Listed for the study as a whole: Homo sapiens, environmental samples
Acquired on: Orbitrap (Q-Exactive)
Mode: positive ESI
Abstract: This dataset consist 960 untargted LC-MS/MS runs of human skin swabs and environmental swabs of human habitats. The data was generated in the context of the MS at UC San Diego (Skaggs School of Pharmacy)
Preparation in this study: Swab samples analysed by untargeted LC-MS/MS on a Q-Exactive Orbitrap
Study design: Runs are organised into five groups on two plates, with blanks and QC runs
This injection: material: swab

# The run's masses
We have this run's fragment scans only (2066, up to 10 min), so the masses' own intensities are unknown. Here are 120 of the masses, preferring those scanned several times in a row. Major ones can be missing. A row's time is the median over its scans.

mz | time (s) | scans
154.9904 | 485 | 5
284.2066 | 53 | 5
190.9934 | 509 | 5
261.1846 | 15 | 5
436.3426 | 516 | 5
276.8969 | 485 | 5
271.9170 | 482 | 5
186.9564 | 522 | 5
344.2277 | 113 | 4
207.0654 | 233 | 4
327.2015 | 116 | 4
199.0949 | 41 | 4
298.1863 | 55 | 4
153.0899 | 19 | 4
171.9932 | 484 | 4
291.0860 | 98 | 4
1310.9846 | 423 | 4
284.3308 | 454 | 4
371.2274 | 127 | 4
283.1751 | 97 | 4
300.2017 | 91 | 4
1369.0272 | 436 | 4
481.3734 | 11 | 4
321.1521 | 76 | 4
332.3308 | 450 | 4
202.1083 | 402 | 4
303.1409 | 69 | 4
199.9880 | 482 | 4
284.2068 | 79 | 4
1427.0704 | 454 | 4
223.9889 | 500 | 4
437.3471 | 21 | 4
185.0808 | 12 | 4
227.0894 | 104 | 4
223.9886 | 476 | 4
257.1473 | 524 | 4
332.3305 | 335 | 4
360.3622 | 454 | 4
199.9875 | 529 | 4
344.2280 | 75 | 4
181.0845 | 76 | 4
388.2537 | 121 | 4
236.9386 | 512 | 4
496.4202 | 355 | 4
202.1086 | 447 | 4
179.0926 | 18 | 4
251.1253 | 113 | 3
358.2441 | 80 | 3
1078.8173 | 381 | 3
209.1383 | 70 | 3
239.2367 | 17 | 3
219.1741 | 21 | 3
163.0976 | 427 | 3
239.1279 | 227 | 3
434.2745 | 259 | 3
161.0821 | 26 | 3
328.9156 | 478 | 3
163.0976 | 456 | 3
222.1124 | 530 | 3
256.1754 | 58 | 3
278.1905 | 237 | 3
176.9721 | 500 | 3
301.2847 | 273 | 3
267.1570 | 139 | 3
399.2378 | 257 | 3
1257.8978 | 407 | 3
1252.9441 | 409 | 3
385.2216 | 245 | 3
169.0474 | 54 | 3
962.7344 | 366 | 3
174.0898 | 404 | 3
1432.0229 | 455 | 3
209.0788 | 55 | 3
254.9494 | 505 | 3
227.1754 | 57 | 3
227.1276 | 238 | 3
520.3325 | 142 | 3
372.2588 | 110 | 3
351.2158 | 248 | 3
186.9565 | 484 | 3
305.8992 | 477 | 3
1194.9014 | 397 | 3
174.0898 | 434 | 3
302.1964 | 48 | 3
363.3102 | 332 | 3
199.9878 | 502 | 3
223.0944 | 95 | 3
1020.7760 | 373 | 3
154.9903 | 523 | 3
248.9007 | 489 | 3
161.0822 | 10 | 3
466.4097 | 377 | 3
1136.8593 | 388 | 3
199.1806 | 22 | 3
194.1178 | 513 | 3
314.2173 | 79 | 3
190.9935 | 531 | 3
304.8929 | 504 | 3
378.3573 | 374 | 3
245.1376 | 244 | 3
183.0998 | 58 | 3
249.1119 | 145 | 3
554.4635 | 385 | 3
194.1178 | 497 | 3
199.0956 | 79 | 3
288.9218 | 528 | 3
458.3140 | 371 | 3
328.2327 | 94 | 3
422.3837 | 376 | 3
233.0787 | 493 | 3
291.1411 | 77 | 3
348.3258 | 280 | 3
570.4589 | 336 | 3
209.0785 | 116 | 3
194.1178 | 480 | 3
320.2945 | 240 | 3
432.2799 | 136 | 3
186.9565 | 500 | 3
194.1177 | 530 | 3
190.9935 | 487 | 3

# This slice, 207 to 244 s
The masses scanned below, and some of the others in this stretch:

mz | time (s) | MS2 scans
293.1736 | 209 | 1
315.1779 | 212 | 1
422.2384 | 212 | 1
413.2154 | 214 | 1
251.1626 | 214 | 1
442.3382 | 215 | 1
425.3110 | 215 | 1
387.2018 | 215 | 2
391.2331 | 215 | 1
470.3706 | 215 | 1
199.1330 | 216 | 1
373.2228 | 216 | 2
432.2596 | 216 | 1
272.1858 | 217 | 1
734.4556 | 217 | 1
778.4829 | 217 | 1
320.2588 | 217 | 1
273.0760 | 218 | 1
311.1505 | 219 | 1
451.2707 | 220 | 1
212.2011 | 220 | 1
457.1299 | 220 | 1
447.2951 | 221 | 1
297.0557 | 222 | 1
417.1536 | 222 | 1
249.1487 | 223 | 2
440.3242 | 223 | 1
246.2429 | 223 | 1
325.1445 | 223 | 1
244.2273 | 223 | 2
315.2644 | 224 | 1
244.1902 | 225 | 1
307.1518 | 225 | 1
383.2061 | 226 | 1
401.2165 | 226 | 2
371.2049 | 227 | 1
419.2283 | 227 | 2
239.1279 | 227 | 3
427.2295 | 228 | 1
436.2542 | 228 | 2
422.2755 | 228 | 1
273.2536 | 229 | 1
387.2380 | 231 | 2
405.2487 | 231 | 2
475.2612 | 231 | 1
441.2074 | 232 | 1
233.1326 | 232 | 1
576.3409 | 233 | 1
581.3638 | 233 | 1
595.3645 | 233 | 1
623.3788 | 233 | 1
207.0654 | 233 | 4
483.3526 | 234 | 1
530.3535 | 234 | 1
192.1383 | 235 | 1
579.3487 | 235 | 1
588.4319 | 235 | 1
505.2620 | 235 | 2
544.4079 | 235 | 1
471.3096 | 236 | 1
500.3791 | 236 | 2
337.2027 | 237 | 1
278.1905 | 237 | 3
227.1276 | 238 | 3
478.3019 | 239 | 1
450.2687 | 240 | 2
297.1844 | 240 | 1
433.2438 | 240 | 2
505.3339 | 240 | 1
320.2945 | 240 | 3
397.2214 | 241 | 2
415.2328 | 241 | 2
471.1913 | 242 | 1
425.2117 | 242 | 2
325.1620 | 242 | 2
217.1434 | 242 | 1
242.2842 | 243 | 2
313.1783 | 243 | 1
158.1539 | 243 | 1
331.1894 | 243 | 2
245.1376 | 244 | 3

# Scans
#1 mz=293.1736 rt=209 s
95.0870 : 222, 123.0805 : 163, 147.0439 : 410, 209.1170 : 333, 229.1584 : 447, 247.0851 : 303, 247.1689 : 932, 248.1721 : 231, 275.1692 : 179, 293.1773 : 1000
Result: Neutral losses: CH2O2 to 247.1689, CH2O2 + H2O to 229.1584. Candidate ion formulas, none certain: C17H25O4+, score 0.58. Top candidate: [M+H]+ of C17H24O4. Under C17H25O4+: assigned product ions: 247.1689 C16H23O2+, 229.1584 C16H21O+, 209.1170 C12H17O3+, 147.0439 C9H7O2+, 123.0805 C8H11O+. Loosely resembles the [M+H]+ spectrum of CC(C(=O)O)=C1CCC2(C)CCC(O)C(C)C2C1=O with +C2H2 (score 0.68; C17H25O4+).

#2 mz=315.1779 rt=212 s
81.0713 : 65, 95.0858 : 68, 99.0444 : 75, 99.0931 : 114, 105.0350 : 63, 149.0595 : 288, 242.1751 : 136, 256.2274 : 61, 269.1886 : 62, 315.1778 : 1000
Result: The ion is C14H28NaO6+. Another ion of the same compound would help confirm this.

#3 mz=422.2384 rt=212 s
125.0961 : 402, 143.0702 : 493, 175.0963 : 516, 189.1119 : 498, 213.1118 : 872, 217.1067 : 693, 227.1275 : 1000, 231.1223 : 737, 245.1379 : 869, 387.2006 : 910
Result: Tentative composition C19H36NO9+.
Peak assignments:
387.2006 = C19H31O8+ (loss of H2O + NH3)
245.1379 = C12H21O5+
231.1223 = C11H19O5+
227.1275 = C12H19O4+
217.1067 = C10H17O5+
213.1118 = C11H17O4+
189.1119 = C9H17O4+
175.0963 = C8H15O4+
143.0702 = C7H11O3+
125.0961 = C8H13O+

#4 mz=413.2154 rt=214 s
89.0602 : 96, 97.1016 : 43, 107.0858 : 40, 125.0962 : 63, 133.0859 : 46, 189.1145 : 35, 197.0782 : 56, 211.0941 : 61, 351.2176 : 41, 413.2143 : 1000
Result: Small ions: 125.0962 C8H13O+, 107.0858 C8H11+, 97.1016 C7H13+, 89.0602 C4H9O2+. Often a marker: 89.0602 (polyethylene glycol unit); isomers are possible.

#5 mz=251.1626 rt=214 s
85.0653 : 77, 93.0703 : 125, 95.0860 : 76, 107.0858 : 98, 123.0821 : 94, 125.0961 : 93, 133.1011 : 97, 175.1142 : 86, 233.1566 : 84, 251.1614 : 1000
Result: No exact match. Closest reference: 5-hydroxyculmorin, CC1(C)C(O)CCC2(C)C3C(O)CC2(C)C(O)C31 ([M+H-H2O]+ 237.1849), shifted by +13.9793 (+O -H2). Ion formula C15H23O3+. Treat the relationship as a lead only.
Peak assignments:
251.1614 = C15H23O3+ (precursor)
125.0961 = C8H13O+
107.0858 = C8H11+
95.0860 = C7H11+
93.0703 = C7H9+
85.0653 = C5H9O+

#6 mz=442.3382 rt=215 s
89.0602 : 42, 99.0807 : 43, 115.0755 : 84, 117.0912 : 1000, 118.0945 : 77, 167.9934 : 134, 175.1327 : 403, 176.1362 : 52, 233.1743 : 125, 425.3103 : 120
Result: Likely PPG (7), CC(O)COC(C)COC(C)COC(C)COC(C)COC(C)COC(C)CO (C21H44O8, [M+NH4]+). (p = 0.74).
Possible structures for C21H44O8 [M+NH4]+ (probability):
74% PPG (7), CC(O)COC(C)COC(C)COC(C)COC(C)COC(C)COC(C)CO
4% CC(O)COCC(C)OCC(C)OCC(C)OCC(C)OCC(C)OCC(C)O
22% other
Peak assignments:
425.3103 = C21H45O8+ (loss of NH3)
233.1743 = C12H25O4+
175.1327 = C9H19O3+
117.0912 = C6H13O2+
115.0755 = C6H11O2+
99.0807 = C6H11O+
89.0602 = C4H9O2+ (*COC(C)CO)

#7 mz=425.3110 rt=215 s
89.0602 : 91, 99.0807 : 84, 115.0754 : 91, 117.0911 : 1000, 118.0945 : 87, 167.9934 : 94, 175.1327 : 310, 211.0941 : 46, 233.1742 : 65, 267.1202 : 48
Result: Appears at about the same time as scan 6, and the two masses fit one molecule, C21H44O8, as [M+NH4]+ there and [M+H]+ here. [M+H]+ of C21H44O8; probably PPG (7), CC(O)COC(C)COC(C)COC(C)COC(C)COC(C)COC(C)CO or a near isomer. (p = 0.77). Likely class: Organooxygen compounds.
Possible structures for C21H44O8 [M+H]+ (probability):
34% PPG (7), CC(O)COC(C)COC(C)COC(C)COC(C)COC(C)COC(C)CO
5% OCCCOCCCOCCCOCCCOCCCOCCCOCCCO
4% CC(O)COCC(C)OCC(C)OCC(C)OCC(C)OCC(C)OCC(C)O
57% other
Peak assignments:
233.1742 = C12H25O4+
175.1327 = C9H19O3+
117.0911 = C6H13O2+
115.0754 = C6H11O2+
99.0807 = C6H11O+
89.0602 = C4H9O2+

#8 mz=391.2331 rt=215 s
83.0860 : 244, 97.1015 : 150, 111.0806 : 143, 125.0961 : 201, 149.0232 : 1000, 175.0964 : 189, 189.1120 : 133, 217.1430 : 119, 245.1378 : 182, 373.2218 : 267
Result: Tentative composition C19H35O8+.
Peak assignments:
373.2218 = C19H33O7+ (loss of H2O)
245.1378 = C12H21O5+
217.1430 = C11H21O4+
189.1120 = C9H17O4+
175.0964 = C8H15O4+
149.0232 = C8H5O3+
125.0961 = C8H13O+
111.0806 = C7H11O+
97.1015 = C7H13+
83.0860 = C6H11+

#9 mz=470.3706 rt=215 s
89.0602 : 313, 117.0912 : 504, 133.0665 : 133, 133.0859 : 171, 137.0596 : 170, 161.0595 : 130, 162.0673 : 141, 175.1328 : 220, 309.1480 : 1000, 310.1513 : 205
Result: Tentative composition C23H52NO8+. A better scan would help confirm this. (p = 0.61).
Possible structures for C23H48O8 [M+NH4]+ (probability):
20% CCOCC(C)OCC(C)OCC(C)OCC(C)OCC(C)OCC(C)OCC(C)O
5% CCOC(C)COC(C)COC(C)COC(C)COC(C)COC(C)COC(C)CO
75% other
Peak assignments:
175.1328 = C9H19O3+
162.0673 = C10H10O2+•
161.0595 = C10H9O2+
137.0596 = C8H9O2+
117.0912 = C6H13O2+
89.0602 = C4H9O2+

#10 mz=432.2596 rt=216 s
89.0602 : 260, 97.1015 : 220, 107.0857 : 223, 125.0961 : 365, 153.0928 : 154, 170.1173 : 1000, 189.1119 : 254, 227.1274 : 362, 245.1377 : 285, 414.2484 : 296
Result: C21H38NO8+; most likely C21H37NO8 as [M+H]+. No structure assigned. (p = 0.91).
Peak assignments:
414.2484 = C21H36NO7+ (loss of H2O)
245.1377 = C12H21O5+
227.1274 = C12H19O4+
189.1119 = C9H17O4+
170.1173 = C9H16NO2+
125.0961 = C8H13O+
107.0857 = C8H11+
97.1015 = C7H13+
89.0602 = C4H9O2+

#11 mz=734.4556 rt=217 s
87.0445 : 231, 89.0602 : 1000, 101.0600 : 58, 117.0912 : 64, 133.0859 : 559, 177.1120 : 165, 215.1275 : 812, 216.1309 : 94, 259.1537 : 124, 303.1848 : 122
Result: C33H68NO16+; most likely C33H64O16 as [M+NH4]+. No structure assigned. (p = 0.82).
Peak assignments:
259.1537 = C13H23O5+
215.1275 = C11H19O4+
177.1120 = C8H17O4+
117.0912 = C6H13O2+
101.0600 = C5H9O2+
89.0602 = C4H9O2+
87.0445 = C4H7O2+

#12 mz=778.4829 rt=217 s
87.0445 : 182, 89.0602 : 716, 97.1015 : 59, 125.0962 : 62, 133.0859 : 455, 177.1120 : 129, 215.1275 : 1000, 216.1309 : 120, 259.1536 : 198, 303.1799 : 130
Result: C35H72NO17+; most likely C35H68O17 as [M+NH4]+. No structure assigned. (p = 0.96).
Possible structures for C35H68O17 [M+NH4]+ (probability):
22% O=C(O)CCCCCCCC(=O)OCCOCCOCCOCCOCCOCCOCCOCCOCCOCCOCCOCCOCCO (in silico)
78% other
Peak assignments:
303.1799 = C15H27O6+
259.1536 = C13H23O5+
215.1275 = C11H19O4+
177.1120 = C8H17O4+
125.0962 = C8H13O+
97.1015 = C7H13+
89.0602 = C4H9O2+
87.0445 = C4H7O2+

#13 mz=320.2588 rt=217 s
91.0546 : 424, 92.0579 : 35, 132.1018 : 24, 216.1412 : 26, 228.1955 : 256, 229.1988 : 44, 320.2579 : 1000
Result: C20H34NO2+; most likely C20H34NO2 as [M]+. No structure assigned. (p = 0.92).
Possible structures for C20H34NO2 [M]+ (probability):
21% C[N+](C)(CCCCCCCCCCC(=O)O)Cc1ccccc1 (in silico)
79% other
Peak assignments:
320.2579 = C20H34NO2+ (precursor)
228.1955 = C13H26NO2+ (loss of C7H8)
132.1018 = C6H14NO2+
91.0546 = C7H7+

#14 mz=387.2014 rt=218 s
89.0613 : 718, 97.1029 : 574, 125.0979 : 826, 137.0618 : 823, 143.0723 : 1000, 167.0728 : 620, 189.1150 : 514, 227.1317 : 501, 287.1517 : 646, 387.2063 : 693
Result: No confident match or formula.

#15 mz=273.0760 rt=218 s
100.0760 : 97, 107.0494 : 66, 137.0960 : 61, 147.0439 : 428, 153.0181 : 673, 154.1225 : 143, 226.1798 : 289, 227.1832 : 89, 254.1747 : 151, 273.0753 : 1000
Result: C15H13O5+; most likely C15H12O5 as [M+H]+. No structure assigned. (p = 0.98).
Possible structures for C15H12O5 [M+H]+ (probability):
14% naringenin, O=C1CC(c2ccc(O)cc2)Oc2cc(O)cc(O)c21
6% Naringenin chalcone, O=C(C=Cc1ccc(O)cc1)c1c(O)cc(O)cc1O
80% other
Peak assignments:
273.0753 = C15H13O5+ (precursor)
153.0181 = C7H5O4+
147.0439 = C9H7O2+
107.0494 = C7H7O+

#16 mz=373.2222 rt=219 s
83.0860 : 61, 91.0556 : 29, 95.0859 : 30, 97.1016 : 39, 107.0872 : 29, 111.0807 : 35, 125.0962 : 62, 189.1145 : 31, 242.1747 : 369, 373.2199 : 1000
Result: Small ions: 125.0962 C8H13O+, 111.0807 C7H11O+, 97.1016 C7H13+, 95.0859 C7H11+, 83.0860 C6H11+.

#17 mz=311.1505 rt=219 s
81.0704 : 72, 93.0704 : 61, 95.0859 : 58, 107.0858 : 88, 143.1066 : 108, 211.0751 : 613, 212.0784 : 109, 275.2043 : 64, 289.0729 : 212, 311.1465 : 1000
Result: Small ions: 143.1066 C8H15O2+, 107.0858 C8H11+, 95.0859 C7H11+, 93.0704 C7H9+, 81.0704 C6H9+.

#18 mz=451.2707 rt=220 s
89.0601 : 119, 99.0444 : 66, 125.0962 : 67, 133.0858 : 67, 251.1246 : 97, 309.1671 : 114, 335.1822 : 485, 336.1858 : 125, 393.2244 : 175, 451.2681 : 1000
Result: Small ions: 125.0962 C8H13O+, 99.0444 C5H7O2+, 89.0601 C4H9O2+. Often a marker: 89.0601 (polyethylene glycol unit); isomers are possible.

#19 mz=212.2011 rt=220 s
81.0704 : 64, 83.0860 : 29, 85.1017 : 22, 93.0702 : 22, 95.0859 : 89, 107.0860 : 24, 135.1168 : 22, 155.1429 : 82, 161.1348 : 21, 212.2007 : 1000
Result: The ion is C13H26NO+. (p = 0.97).
Peak assignments:
212.2007 = C13H26NO+ (precursor)
155.1429 = C10H19O+ (loss of C3H7N)
135.1168 = C10H15+
107.0860 = C8H11+
95.0859 = C7H11+
93.0702 = C7H9+
85.1017 = C6H13+
83.0860 = C6H11+
81.0704 = C6H9+

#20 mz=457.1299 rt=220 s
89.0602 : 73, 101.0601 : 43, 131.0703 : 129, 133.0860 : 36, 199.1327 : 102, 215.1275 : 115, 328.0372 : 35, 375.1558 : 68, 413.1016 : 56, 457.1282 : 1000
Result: Small ions: 131.0703 C6H11O3+, 101.0601 C5H9O2+, 89.0602 C4H9O2+. Often a marker: 89.0602 (polyethylene glycol unit); isomers are possible.

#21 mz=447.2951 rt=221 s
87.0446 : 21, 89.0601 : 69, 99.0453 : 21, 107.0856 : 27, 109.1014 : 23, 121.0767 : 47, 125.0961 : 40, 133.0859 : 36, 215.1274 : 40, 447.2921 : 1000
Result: Small ions: 125.0961 C8H13O+, 121.0767 C7H9N2+, 109.1014 C8H13+, 107.0856 C8H11+, 89.0601 C4H9O2+, 87.0446 C4H7O2+. Often a marker: 89.0601 (polyethylene glycol unit); isomers are possible.

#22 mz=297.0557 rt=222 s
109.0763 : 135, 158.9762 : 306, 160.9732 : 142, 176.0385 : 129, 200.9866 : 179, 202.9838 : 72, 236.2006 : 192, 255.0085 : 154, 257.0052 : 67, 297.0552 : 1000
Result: Best structure, with high confidence: imazalil, C=CCOC(Cn1ccnc1)c1ccc(Cl)cc1Cl (C14H14Cl2N2O, [M+H]+). (p = 0.94). Likely class: Benzene and substituted derivatives.
Possible structures for C14H14Cl2N2O [M+H]+ (probability):
94% imazalil, C=CCOC(Cn1ccnc1)c1ccc(Cl)cc1Cl
6% other
Peak assignments:
297.0552 = C14H15Cl2N2O+ (precursor)
255.0085 = C11H9Cl2N2O+ (loss of C3H6)
200.9866 = C9H7Cl2O+ (loss of C5H8N2)
176.0385 = C11H9Cl+•
158.9762 = C7H5Cl2+
109.0763 = C6H9N2+

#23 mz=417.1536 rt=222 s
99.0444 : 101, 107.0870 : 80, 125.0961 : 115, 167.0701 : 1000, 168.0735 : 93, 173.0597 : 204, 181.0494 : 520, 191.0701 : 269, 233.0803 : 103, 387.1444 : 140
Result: Tentatively Ciwujiatone, COc1cc(C(=O)C2COC(c3cc(OC)c(O)c(OC)c3)C2CO)cc(OC)c1O (C22H26O9, [M+H-H2O]+). (p = 0.54). Likely class: Furanoid lignans.
Possible structures for C22H26O9 [M+H-H2O]+ (probability):
54% Ciwujiatone, COc1cc(C(=O)C2COC(c3cc(OC)c(O)c(OC)c3)C2CO)cc(OC)c1O
3% COc1cc(C2OCC3C2COC3(O)c2cc(OC)c(O)c(OC)c2)cc(OC)c1O (in silico)
43% other
Peak assignments:
387.1444 = C21H23O7+ (loss of CH2O)
233.0803 = C13H13O4+
191.0701 = C11H11O3+
181.0494 = C9H9O4+
173.0597 = C11H9O2+
167.0701 = C9H11O3+
125.0961 = C8H13O+
99.0444 = C5H7O2+

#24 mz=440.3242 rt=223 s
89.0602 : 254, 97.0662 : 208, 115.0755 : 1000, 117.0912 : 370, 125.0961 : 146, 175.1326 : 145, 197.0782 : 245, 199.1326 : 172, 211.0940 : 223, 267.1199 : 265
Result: C21H46NO8+; most likely C21H42O8 as [M+NH4]+. No structure assigned. (p = 0.75).
Peak assignments:
199.1326 = C11H19O3+
175.1326 = C9H19O3+
125.0961 = C8H13O+
117.0912 = C6H13O2+
115.0755 = C6H11O2+
89.0602 = C4H9O2+

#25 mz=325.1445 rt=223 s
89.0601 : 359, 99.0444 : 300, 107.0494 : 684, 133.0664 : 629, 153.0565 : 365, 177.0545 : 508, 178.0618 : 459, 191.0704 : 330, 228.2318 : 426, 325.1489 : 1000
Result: Small ions: 107.0494 C7H7O+, 99.0444 C5H7O2+, 89.0601 C4H9O2+. Often a marker: 89.0601 (polyethylene glycol unit); isomers are possible.

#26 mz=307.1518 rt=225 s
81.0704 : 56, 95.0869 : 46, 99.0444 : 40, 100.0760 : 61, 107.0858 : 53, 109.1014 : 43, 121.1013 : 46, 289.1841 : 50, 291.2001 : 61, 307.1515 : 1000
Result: C15H24NaO5+; most likely C15H24O5 as [M+Na]+. No structure assigned.

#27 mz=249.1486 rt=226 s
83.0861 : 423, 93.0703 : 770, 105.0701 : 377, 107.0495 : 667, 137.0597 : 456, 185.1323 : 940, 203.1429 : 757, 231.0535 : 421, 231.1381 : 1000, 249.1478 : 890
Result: The ion is C15H21O3+. (p = 1.00).
Peak assignments:
249.1478 = C15H21O3+ (precursor)
231.1381 = C15H19O2+ (loss of H2O)
203.1429 = C14H19O+ (loss of CH2O2)
185.1323 = C14H17+ (loss of CH2O2 + H2O)
137.0597 = C8H9O2+
107.0495 = C7H7O+
105.0701 = C8H9+
93.0703 = C7H9+
83.0861 = C6H11+

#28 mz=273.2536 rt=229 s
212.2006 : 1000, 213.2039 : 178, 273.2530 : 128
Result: The ion is C15H33N2O2+. (p = 0.99).
Peak assignments:
273.2530 = C15H33N2O2+ (precursor)
212.2006 = C13H26NO+ (loss of C2H7NO)

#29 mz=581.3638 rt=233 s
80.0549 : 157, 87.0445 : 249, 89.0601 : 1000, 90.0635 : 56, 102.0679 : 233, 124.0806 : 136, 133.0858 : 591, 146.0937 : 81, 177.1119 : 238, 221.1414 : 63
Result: Small ions: 89.0601 C4H9O2+, 87.0445 C4H7O2+. Often a marker: 89.0601 (polyethylene glycol unit); isomers are possible.

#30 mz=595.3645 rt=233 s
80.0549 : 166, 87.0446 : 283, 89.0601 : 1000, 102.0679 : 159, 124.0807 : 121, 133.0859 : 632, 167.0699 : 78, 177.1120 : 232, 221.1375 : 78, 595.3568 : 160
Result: Small ions: 89.0601 C4H9O2+, 87.0446 C4H7O2+. Often a marker: 89.0601 (polyethylene glycol unit); isomers are possible.

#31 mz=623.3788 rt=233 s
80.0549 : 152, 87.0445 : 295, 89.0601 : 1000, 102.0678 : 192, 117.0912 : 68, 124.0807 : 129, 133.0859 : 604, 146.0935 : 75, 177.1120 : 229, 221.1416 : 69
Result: Small ions: 117.0912 C6H13O2+, 89.0601 C4H9O2+, 87.0445 C4H7O2+. Often a marker: 89.0601 (polyethylene glycol unit); isomers are possible.

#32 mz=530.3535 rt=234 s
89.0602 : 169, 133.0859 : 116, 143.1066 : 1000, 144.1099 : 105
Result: Tentatively CCCCCC(=O)OCCOCCOCCOCCOCCOCCOCCOCCOCCO (C24H48O11, [M+NH4]+). (p = 0.67).
Possible structures for C24H48O11 [M+NH4]+ (probability):
67% CCCCCC(=O)OCCOCCOCCOCCOCCOCCOCCOCCOCCO
33% other
Peak assignments:
143.1066 = C8H15O2+
89.0602 = C4H9O2+

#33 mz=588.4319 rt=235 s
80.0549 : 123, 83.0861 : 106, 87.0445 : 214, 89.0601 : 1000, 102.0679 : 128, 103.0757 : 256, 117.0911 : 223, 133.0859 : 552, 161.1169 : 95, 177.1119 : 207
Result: Tentative composition C28H62NO11+. The call may need more than this one scan. (p = 0.56).
Possible structures for C28H58O11 [M+NH4]+ (probability):
23% CCCCCCCCOCCOCCOCCOCCOCCOCCOCCOCCOCCOCCO
77% other
Peak assignments:
177.1119 = C8H17O4+
161.1169 = C8H17O3+
117.0911 = C6H13O2+
103.0757 = C5H11O2+
89.0601 = C4H9O2+
87.0445 = C4H7O2+
83.0861 = C6H11+

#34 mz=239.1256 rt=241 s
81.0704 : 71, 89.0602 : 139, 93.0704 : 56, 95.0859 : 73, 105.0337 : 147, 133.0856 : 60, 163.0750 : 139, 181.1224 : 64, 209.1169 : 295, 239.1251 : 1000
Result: The ion is C11H20NaO4+. Another ion of the same compound would help confirm this.

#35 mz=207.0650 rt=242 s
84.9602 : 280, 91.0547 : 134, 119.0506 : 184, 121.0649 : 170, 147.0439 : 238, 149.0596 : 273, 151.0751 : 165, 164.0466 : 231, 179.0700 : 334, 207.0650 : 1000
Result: Tentative composition C11H11O4+. (p = 0.81).
Peak assignments:
207.0650 = C11H11O4+ (precursor)
179.0700 = C10H11O3+ (loss of CO)
164.0466 = C9H8O3+•
151.0751 = C9H11O2+ (loss of C2O2)
149.0596 = C9H9O2+ (loss of C2H2O2)
147.0439 = C9H7O2+ (loss of C2H4O2)
121.0649 = C8H9O+ (loss of C3H2O3)
91.0547 = C7H7+

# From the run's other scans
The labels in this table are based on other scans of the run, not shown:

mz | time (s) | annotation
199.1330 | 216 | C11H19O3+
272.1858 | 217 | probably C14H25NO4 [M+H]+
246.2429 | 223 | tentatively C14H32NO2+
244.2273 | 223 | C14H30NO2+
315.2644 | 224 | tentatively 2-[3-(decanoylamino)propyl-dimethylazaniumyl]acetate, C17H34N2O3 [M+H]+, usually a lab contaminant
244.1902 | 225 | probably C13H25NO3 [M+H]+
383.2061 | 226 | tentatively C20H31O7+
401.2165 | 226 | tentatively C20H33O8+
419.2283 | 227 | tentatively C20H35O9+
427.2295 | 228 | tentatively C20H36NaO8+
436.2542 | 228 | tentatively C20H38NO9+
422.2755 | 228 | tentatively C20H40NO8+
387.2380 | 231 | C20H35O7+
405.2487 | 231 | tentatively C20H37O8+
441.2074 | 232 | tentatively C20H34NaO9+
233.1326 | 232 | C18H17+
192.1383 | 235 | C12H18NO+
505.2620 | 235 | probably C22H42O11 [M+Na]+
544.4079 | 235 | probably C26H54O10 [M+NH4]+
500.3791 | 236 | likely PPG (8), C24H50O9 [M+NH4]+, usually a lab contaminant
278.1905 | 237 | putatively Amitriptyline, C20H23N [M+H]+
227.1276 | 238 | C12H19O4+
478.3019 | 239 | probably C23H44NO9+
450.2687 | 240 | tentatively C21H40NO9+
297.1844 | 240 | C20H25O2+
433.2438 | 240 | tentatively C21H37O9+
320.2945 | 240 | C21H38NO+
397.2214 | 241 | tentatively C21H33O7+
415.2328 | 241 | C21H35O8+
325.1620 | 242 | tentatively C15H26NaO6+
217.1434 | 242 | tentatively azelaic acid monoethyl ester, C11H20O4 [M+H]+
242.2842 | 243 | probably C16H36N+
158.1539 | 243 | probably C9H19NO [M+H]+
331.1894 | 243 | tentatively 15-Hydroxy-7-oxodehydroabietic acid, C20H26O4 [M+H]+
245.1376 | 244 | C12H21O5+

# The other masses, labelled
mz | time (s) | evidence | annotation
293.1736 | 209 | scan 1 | unknown
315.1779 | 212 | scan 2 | probably C14H28NaO6+
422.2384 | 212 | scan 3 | tentatively C19H36NO9+
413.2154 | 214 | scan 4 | unknown
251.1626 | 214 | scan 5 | C15H23O3+
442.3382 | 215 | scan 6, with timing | probably [M+NH4]+ of the molecule that gives 425.3110 (likely PPG (7) or an isomer), usually a lab contaminant
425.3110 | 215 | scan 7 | likely PPG (7) or an isomer, C21H44O8 [M+H]+, usually a lab contaminant
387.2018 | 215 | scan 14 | unknown
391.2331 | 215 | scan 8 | tentatively C19H35O8+
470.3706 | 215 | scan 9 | tentatively C23H52NO8+
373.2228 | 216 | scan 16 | unknown
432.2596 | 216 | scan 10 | probably C21H37NO8 [M+H]+
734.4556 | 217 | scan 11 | probably C33H64O16 [M+NH4]+
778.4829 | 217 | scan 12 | probably C35H68O17 [M+NH4]+
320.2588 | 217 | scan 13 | probably C20H34NO2 [M]+
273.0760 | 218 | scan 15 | probably C15H12O5 [M+H]+
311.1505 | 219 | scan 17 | unknown
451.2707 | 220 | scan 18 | unknown
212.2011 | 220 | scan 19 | C13H26NO+
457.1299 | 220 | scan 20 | unknown
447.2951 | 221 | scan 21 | unknown
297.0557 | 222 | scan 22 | imazalil, C14H14Cl2N2O [M+H]+
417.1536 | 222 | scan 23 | tentatively Ciwujiatone, C22H26O9 [M+H-H2O]+
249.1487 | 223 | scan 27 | C15H21O3+
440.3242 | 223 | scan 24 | probably C21H42O8 [M+NH4]+
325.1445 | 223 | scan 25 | unknown
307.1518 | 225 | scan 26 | probably C15H24O5 [M+Na]+
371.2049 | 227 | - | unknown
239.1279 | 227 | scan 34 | probably C11H20NaO4+
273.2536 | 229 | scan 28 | C15H33N2O2+
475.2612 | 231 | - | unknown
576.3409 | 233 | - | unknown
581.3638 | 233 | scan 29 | unknown
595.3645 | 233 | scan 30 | unknown
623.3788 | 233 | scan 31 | unknown
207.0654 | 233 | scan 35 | tentatively C11H11O4+
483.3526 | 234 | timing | probably [M+H]+ of the molecule that gives 500.3791 (likely PPG (8)), usually a lab contaminant
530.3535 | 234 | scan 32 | tentatively CCCCCC(=O)OCCOCCOCCOCCOCCOCCOCCOCCOCCO, C24H48O11 [M+NH4]+, usually a lab contaminant
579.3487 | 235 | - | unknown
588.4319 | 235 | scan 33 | tentatively C28H62NO11+
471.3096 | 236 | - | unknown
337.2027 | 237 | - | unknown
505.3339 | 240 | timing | probably [M+Na]+ of the molecule that gives 500.3791 (likely PPG (8)), usually a lab contaminant
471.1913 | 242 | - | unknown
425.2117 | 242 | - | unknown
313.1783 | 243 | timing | probably [M+H-H2O]+ of the molecule that gives 331.1894 (tentatively 15-Hydroxy-7-oxodehydroabietic acid)

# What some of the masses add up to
- At 215 s, 2 masses probably come from one molecule, likely PPG (7) or an isomer (C21H44O8), usually a lab contaminant: 425.3110 [M+H]+ and 442.3382 [M+NH4]+.
- At 236 s, 3 masses probably come from one molecule, likely PPG (8) (C24H50O9), usually a lab contaminant: 500.3791 [M+NH4]+, 483.3526 [M+H]+ and 505.3339 [M+Na]+.
- At 243 s, 2 masses probably come from one molecule, tentatively 15-Hydroxy-7-oxodehydroabietic acid (C20H26O4): 331.1894 [M+H]+ and 313.1783 [M+H-H2O]+.